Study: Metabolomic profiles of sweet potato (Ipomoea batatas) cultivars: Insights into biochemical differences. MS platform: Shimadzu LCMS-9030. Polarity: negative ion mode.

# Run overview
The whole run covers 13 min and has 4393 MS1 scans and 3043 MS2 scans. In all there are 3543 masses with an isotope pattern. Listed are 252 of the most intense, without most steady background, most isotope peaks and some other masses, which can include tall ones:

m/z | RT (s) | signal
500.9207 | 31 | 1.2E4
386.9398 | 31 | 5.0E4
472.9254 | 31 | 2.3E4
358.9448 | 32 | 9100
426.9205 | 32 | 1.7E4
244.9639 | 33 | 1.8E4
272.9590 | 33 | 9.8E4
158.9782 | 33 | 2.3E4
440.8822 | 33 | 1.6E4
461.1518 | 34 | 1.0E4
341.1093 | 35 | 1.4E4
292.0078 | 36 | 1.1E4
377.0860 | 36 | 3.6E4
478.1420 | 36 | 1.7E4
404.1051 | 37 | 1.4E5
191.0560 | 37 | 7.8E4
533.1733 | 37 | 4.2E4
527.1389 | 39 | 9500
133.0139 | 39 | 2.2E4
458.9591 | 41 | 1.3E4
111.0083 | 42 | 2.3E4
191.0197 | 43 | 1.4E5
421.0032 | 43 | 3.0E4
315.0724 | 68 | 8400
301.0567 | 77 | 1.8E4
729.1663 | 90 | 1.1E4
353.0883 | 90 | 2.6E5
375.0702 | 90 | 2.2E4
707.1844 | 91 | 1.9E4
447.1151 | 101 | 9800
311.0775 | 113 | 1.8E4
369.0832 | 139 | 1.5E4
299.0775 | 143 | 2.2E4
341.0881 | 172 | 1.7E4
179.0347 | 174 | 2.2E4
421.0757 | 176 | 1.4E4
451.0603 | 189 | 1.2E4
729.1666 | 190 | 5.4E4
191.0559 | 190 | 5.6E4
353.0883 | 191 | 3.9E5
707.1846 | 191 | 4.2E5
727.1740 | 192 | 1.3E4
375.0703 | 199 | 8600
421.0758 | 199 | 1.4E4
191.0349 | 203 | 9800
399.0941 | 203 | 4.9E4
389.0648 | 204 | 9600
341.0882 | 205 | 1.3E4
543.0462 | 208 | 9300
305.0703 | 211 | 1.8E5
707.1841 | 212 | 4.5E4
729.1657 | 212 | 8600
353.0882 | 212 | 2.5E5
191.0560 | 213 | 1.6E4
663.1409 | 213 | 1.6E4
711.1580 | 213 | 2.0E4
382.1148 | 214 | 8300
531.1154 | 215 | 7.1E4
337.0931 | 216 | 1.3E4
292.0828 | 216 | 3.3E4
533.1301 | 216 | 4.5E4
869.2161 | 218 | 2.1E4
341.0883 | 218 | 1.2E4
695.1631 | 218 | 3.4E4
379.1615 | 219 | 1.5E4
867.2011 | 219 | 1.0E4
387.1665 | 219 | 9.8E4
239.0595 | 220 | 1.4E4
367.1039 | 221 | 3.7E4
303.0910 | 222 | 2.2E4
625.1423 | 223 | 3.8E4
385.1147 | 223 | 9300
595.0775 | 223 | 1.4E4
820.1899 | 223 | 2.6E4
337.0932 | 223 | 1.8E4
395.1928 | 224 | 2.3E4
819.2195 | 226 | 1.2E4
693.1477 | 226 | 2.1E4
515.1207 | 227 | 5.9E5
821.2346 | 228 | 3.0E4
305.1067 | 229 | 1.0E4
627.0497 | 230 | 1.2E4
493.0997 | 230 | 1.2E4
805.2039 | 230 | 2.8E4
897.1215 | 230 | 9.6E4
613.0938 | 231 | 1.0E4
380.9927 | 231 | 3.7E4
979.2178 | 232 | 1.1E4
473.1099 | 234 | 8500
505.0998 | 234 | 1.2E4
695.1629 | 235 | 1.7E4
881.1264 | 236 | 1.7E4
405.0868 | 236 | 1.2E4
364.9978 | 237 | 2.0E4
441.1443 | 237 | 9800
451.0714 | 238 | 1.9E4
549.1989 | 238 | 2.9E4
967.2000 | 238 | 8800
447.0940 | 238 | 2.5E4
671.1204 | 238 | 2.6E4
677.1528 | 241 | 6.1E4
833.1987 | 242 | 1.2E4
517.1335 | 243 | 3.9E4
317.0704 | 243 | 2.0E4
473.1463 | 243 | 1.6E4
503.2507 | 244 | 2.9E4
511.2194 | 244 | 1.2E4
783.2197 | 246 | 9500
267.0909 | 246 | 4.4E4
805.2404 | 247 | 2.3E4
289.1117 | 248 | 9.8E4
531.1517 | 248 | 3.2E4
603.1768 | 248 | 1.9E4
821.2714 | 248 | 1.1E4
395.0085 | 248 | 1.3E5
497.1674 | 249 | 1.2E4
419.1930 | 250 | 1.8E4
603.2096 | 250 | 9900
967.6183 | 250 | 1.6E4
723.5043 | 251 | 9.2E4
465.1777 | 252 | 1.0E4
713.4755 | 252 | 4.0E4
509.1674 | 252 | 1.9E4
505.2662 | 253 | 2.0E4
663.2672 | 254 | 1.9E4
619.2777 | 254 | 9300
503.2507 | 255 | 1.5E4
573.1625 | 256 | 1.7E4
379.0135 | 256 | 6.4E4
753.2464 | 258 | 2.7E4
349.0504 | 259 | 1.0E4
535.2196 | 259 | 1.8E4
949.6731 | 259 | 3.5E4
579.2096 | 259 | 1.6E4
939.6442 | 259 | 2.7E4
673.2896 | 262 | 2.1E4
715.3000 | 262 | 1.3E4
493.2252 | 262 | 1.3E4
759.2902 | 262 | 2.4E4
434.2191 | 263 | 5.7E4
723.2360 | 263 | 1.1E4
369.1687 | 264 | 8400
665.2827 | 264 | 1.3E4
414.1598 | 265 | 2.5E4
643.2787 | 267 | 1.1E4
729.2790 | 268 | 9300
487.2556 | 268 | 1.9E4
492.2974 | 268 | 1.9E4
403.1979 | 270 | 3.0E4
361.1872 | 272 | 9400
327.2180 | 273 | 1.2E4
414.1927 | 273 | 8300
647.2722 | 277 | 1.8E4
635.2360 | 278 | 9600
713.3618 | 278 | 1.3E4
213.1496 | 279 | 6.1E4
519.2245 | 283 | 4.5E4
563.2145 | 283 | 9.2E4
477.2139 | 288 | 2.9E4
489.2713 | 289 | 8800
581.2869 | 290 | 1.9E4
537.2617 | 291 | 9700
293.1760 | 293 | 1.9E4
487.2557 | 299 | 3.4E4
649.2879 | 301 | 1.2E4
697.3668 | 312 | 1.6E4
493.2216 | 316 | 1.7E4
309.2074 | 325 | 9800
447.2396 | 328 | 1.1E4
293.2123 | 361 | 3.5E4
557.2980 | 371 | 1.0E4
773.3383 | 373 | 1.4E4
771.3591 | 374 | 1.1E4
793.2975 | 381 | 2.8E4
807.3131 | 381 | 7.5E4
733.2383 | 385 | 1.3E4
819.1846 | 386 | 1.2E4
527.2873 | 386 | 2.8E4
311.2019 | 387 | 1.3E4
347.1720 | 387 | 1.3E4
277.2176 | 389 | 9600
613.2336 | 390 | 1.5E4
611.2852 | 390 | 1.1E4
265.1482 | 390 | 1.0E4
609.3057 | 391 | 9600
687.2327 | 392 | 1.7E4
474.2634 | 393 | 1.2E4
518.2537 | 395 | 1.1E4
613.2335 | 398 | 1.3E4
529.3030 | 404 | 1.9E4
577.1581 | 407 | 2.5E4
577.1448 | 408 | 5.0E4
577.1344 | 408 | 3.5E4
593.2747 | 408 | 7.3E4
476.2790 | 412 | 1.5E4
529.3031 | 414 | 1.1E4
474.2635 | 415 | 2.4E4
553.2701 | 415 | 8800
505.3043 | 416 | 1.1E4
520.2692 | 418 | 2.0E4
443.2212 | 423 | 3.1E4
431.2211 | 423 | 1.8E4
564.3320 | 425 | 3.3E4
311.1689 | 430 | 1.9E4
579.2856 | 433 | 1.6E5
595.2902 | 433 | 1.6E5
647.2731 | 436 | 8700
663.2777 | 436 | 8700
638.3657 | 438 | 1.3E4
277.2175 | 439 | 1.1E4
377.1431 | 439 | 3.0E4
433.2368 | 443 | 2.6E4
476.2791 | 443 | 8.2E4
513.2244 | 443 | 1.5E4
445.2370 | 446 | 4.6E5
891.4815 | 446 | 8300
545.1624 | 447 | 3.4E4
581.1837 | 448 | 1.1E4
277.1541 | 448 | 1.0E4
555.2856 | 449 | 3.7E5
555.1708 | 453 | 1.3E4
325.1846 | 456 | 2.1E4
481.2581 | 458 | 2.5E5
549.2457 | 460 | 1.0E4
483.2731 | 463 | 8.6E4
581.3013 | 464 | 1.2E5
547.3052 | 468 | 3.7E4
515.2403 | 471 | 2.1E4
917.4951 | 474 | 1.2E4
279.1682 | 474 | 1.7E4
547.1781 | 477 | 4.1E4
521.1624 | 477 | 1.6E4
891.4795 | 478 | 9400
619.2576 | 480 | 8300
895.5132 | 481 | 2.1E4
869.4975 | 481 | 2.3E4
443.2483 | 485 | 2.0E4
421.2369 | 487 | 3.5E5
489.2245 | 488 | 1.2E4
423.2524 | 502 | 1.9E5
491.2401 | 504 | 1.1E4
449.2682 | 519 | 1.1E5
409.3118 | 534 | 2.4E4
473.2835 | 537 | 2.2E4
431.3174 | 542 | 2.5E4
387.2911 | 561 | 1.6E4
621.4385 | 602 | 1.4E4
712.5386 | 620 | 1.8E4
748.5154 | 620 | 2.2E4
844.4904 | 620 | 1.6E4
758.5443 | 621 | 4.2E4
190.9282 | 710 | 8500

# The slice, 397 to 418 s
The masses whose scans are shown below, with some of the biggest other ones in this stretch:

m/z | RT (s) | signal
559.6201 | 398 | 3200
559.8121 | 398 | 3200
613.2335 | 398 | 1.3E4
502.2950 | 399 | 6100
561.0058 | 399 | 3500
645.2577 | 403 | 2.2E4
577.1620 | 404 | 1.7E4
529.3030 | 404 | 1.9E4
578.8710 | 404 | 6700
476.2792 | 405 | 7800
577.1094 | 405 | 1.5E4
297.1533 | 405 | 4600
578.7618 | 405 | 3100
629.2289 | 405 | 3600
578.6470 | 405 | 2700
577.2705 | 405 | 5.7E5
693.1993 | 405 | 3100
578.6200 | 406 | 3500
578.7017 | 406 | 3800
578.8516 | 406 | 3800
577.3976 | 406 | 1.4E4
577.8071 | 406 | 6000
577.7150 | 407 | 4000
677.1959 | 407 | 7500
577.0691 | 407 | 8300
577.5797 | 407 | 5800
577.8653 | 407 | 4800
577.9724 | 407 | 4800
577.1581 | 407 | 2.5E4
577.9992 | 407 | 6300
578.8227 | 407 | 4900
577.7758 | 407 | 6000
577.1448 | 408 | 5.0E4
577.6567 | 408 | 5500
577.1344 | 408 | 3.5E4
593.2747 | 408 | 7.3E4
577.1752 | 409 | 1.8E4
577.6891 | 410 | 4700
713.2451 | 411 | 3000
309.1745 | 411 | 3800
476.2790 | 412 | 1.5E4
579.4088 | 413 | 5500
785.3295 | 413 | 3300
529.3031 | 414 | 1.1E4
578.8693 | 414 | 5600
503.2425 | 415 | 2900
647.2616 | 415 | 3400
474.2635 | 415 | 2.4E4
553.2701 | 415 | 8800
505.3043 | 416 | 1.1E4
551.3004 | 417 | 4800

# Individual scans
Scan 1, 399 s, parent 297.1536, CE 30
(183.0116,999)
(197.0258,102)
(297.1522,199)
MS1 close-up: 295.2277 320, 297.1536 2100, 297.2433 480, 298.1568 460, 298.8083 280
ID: C16H25O3S-; most likely C16H26O3S as [M-H]-. No structure assigned. Likely class: Benzene and substituted derivatives.
Fragment ions:
  m/z 297.1522 precursor
  m/z 183.0116 C8H7O3S- loss of C8H18
Possible structures for C16H26O3S [M-H]- (probability):
  4-decan-3-ylbenzenesulfonic acid, CCCCCCCC(CC)c1ccc(S(=O)(=O)O)cc1 (19%)
  4-decan-2-ylbenzenesulfonic acid, CCCCCCCCC(C)c1ccc(S(=O)(=O)O)cc1 (7%)
  4-decylbenzenesulfonic acid, CCCCCCCCCCc1ccc(S(=O)(=O)O)cc1 (5%)
  4-decan-5-ylbenzenesulfonic acid, CCCCCC(CCCC)c1ccc(S(=O)(=O)O)cc1 (4%)
  C10-LAS, CCCCCCC(CCC)c1ccc(S(=O)(=O)O)cc1 (4%)
  not listed (61%)

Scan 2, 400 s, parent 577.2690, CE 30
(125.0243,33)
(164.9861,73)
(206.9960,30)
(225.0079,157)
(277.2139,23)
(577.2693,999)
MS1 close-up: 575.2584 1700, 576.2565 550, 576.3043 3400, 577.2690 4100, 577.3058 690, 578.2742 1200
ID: A weak lead: SQMG 18:3, C27H46O11S, [M-H]-.
Fragment ions:
  m/z 577.2693 precursor
  m/z 225.0079 C6H9O7S-
  m/z 206.9960 C6H7O6S-
  m/z 164.9861 C4H5O5S-
  m/z 125.0243 C6H5O3-

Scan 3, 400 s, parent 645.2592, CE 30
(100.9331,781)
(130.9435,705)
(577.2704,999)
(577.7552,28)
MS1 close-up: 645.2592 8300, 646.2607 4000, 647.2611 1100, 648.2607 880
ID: Appears at about the same time as scan 2, and together they fit one molecule, C27H46O11S, as [M-H]- there and [M-H+HCOONa]- here. The ion is then C28H46NaO13S-.

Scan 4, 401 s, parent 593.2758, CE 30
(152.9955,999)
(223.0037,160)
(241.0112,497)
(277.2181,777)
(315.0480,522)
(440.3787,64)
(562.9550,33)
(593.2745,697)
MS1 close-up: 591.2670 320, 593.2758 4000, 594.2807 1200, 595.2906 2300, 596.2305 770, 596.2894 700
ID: [M-H]- of LPI 18:3, C27H47O12P (rule-based lipid annotation). The chain is known only by its carbons and double bonds.
Fragment ions:
  m/z 593.2745 precursor
  m/z 315.0480 C9H16O10P-
  m/z 277.2181 C18H29O2-
  m/z 241.0112 C6H10O8P-
  m/z 152.9955 C3H6O5P-

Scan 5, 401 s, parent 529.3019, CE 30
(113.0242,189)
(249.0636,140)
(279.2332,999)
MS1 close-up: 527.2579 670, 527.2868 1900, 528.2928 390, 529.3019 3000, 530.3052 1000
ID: C27H45O10-; most likely C27H46O10 as [M-H]-. No structure assigned.
Fragment ions:
  m/z 279.2332 C18H31O2-
  m/z 113.0242 C5H5O3-
Possible structures for C27H46O10 [M-H]- (probability):
  CCCCCC=CCC=CCCCCCCCC(=O)OCC(O)COC1OC(C(=O)O)C(O)C(O)C1O (16%)
  not listed (84%)

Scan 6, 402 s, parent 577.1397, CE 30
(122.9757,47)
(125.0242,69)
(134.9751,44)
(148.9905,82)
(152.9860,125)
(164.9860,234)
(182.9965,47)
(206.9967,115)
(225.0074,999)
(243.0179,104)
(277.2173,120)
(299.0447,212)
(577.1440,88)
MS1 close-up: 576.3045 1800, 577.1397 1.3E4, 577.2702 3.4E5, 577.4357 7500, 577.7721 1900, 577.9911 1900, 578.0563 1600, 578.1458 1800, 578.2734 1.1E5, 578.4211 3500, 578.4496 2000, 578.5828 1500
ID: Formula candidates: C27H29O12S- 0.78. Top candidate: [M-H]- of C27H30O12S. If C27H29O12S-: assigned ions: 299.0447 C9H15O9S-, 243.0179 C6H11O8S-, 225.0074 C6H9O7S-, 206.9967 C6H7O6S-, 182.9965 C4H7O6S-, 164.9860 C4H5O5S-, 152.9860 C3H5O5S-, 148.9905 C4H5O4S-, 134.9751 C3H3O4S-, 125.0242 C6H5O3-, 122.9757 C2H3O4S-. The spectrum may be mixed.

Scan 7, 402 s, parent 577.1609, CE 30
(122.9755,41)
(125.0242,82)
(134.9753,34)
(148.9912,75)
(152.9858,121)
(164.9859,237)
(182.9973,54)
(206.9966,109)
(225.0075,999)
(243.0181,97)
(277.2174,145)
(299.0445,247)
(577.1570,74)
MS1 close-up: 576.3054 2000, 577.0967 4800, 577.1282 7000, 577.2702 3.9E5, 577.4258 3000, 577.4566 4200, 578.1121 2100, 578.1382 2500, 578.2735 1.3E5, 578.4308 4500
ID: Formula candidates: C24H33O14S- 0.94. Top candidate: [M-H]- of C24H34O14S. If C24H33O14S-: peaks explained: 299.0445 C9H15O9S-, 277.2174 C18H29O2-, 243.0181 C6H11O8S-, 225.0075 C6H9O7S-, 206.9966 C6H7O6S-, 182.9973 C4H7O6S-, 164.9859 C4H5O5S-, 152.9858 C3H5O5S-, 148.9912 C4H5O4S-, 125.0242 C6H5O3-, 122.9755 C2H3O4S-. The spectrum may be mixed.

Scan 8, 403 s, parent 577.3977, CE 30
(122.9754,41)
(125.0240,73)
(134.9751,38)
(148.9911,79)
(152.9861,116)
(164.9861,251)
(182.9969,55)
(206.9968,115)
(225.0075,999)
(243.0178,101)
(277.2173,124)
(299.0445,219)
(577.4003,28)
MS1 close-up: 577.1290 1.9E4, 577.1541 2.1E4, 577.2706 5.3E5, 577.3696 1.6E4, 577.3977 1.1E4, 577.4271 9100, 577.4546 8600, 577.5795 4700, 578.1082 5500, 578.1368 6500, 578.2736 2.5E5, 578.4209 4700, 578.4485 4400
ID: Reads as multiply charged ion. This ion alone may not settle the call. The spectrum may be mixed.

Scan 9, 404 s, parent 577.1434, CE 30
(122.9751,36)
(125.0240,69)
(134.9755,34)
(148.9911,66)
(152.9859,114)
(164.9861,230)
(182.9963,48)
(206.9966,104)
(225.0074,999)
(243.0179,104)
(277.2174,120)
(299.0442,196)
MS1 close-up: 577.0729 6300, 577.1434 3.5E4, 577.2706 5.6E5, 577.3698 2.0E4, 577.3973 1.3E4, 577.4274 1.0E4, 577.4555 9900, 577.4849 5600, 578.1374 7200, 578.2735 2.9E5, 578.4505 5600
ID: Formula candidates: C24H33O12S2- 0.86. Top candidate: [M-H]- of C24H34O12S2. If C24H33O12S2-: fragment formulas: 299.0442 C9H15O9S-, 277.2174 C18H29O2-, 243.0179 C6H11O8S-, 225.0074 C6H9O7S-, 206.9966 C6H7O6S-, 182.9963 C4H7O6S-, 164.9861 C4H5O5S-, 152.9859 C3H5O5S-, 148.9911 C4H5O4S-, 125.0240 C6H5O3-. The spectrum may be mixed.

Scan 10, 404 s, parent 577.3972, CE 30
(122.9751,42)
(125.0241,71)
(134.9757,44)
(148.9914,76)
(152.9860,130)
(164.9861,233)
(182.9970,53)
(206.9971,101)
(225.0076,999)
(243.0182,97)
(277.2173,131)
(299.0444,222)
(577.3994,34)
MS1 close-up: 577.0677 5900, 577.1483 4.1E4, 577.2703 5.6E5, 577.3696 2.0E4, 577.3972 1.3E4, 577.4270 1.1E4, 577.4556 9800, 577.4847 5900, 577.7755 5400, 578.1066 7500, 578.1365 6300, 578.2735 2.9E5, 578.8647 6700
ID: Reads as multiply charged ion. This ion alone may not settle the call. The spectrum may be mixed.

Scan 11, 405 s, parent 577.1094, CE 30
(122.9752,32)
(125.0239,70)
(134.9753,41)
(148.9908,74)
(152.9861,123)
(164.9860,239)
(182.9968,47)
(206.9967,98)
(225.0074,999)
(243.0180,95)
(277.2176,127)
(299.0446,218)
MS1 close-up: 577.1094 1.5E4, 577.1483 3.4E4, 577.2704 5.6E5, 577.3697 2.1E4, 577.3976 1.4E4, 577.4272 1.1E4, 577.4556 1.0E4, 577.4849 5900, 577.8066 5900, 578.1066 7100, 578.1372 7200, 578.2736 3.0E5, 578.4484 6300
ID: Formula candidates: C19H29O18S- 0.11. The spectrum may be mixed.

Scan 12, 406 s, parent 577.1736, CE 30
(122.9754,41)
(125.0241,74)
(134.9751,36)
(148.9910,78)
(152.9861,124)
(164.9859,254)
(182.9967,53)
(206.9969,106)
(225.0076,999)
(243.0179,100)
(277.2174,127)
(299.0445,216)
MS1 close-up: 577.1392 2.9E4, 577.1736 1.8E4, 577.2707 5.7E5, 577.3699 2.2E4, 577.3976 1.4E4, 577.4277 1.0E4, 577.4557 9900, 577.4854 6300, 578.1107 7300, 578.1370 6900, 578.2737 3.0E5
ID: By mass alone: 125.0241 C6H5O3-. Formula candidates: C28H33O11S- 0.13. The spectrum may be mixed.

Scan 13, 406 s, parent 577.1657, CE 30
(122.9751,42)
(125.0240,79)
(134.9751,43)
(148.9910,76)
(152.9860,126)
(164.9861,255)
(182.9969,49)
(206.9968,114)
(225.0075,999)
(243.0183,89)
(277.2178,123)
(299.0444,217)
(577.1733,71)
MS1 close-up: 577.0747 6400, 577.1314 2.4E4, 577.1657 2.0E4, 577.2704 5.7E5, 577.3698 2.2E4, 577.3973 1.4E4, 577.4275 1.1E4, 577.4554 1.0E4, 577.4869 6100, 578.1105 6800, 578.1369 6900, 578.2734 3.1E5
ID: Formula candidates: C19H34N2O16P- 0.78; C30H29N2O8S- 0.20. Top candidate: [M-H]- of C19H35N2O16P. If C19H34N2O16P-: peaks explained: 299.0444 C11H12N2O6P-, 277.2178 C18H29O2-, 243.0183 C8H8N2O5P-, 225.0075 C8H6N2O4P-, 182.9969 C6H4N2O3P-, 125.0240 C6H5O3-. The spectrum may be mixed.

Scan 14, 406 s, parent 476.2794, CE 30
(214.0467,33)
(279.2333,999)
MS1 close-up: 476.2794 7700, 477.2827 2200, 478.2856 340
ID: LPE 18:2, C23H44NO7P, [M-H]-; lysophosphatidylethanolamine by its class-specific fragments.
Fragment ions:
  m/z 279.2333 C18H31O2- loss of C5H12NO5P

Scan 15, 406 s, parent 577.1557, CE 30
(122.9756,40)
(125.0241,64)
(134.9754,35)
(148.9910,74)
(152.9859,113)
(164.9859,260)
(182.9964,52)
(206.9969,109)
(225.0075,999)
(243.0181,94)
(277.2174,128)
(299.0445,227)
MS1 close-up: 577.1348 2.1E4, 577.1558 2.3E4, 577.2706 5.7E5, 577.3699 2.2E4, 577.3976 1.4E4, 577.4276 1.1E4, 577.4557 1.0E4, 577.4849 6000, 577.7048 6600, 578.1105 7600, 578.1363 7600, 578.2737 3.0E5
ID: By mass alone: 125.0241 C6H5O3-. Formula candidates: C31H29O9S- 0.40. The spectrum may be mixed.

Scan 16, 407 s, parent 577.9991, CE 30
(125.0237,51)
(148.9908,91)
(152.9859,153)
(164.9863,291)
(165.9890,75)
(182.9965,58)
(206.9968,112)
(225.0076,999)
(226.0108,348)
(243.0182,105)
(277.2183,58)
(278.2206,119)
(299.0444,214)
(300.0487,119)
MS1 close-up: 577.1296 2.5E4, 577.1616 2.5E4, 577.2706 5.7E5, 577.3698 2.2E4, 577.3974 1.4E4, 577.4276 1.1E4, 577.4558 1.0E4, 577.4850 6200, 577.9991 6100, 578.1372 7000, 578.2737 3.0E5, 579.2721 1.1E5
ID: Reads as multiply charged ion. This ion alone may not settle the call. The spectrum may be mixed.

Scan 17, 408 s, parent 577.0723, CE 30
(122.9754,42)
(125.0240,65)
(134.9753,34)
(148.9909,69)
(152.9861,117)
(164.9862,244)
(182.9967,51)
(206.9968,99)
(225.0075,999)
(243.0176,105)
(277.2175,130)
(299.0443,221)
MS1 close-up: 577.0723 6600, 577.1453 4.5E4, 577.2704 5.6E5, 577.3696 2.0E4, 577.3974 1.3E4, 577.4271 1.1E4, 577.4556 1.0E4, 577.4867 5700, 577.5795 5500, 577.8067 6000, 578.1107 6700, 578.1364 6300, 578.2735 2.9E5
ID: By mass alone: 125.0240 C6H5O3-. Formula candidates: C20H22N2O16P- 0.13; C18H25O19S- 0.08. The spectrum may be mixed.

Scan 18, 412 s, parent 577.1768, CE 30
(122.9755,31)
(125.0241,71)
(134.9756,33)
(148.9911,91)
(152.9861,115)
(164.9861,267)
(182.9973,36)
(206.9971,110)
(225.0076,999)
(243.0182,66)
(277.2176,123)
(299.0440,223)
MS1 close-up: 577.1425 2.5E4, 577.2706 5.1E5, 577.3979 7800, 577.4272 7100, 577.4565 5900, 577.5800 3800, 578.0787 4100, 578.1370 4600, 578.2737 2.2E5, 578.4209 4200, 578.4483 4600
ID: Formula candidates: C28H33O11S- 0.50. Top candidate: [M-H]- of C28H34O11S. If C28H33O11S-: assigned product ions: 299.0440 C9H15O9S-, 243.0182 C6H11O8S-, 225.0076 C6H9O7S-, 206.9971 C6H7O6S-, 164.9861 C4H5O5S-, 152.9861 C3H5O5S-, 148.9911 C4H5O4S-, 125.0241 C6H5O3-. The spectrum may be mixed.

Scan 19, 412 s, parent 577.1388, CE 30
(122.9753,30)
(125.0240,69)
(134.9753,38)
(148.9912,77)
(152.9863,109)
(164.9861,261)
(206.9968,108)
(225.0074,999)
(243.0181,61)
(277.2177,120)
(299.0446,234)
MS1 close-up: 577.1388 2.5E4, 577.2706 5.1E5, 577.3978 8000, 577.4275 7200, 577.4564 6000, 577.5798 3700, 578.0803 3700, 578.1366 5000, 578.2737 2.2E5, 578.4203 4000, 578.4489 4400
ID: Formula candidates: C27H29O12S- 0.73. Top candidate: [M-H]- of C27H30O12S. If C27H29O12S-: fragments: 299.0446 C9H15O9S-, 243.0181 C6H11O8S-, 225.0074 C6H9O7S-, 206.9968 C6H7O6S-, 164.9861 C4H5O5S-, 152.9863 C3H5O5S-, 148.9912 C4H5O4S-, 125.0240 C6H5O3-. The spectrum may be mixed.

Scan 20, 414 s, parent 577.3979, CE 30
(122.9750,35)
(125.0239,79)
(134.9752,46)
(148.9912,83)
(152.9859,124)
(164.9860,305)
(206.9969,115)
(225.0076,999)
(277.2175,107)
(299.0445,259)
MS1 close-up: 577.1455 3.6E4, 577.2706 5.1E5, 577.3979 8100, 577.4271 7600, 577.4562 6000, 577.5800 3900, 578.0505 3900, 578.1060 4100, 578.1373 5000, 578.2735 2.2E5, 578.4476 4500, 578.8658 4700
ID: Reads as multiply charged ion. This ion alone may not settle the call. The spectrum may be mixed.

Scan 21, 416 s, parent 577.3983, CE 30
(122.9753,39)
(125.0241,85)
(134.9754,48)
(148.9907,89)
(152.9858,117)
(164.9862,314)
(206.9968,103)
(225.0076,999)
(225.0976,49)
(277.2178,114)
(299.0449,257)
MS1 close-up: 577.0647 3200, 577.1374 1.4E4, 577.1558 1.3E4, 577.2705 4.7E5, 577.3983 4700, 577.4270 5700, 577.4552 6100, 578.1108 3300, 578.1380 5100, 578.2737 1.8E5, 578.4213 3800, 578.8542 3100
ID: Reads as multiply charged ion. This ion alone may not settle the call. The spectrum may be mixed.

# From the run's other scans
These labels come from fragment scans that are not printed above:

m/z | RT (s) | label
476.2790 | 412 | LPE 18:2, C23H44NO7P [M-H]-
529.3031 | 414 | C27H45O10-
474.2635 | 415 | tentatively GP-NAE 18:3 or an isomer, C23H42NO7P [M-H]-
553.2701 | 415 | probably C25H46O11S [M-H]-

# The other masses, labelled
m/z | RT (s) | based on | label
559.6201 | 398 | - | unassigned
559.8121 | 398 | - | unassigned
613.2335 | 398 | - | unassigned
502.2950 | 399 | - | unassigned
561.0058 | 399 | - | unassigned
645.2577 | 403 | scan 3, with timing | probably [M-H+HCOONa]- of the molecule that gives 577.2705 (tentatively SQMG 18:3)
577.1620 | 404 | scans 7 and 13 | unassigned
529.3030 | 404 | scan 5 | probably C27H46O10 [M-H]-
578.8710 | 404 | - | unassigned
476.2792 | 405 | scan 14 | LPE 18:2, C23H44NO7P [M-H]-
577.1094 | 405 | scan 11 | unassigned
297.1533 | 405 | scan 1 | probably C16H26O3S [M-H]-
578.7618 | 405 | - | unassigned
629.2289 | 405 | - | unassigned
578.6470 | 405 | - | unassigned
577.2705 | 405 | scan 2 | tentatively SQMG 18:3, C27H46O11S [M-H]-
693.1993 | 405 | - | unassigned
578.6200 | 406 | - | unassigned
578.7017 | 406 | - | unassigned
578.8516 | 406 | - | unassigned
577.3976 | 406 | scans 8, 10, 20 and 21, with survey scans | probably an isotope peak of 577.0691
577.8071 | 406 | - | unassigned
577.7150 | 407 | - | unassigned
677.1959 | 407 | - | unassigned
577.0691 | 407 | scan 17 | unassigned
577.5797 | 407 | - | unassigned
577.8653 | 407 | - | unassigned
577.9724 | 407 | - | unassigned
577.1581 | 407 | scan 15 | unassigned
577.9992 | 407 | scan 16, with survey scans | probably an isotope peak of 577.6567
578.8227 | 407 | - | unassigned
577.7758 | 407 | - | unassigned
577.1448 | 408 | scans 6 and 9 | unassigned
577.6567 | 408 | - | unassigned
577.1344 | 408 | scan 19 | unassigned
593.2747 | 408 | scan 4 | LPI 18:3, C27H47O12P [M-H]-
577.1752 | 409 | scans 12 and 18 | unassigned
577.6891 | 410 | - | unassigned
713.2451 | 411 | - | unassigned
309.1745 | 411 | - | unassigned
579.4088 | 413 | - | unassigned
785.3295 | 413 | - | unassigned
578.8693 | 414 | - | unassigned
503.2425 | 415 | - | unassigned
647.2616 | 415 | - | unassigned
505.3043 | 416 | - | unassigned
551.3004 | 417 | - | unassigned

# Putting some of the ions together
- At 405 s, 2 masses probably come from one molecule, tentatively SQMG 18:3 (C27H46O11S): 577.2705 [M-H]- and 645.2577 [M-H+HCOONa]-.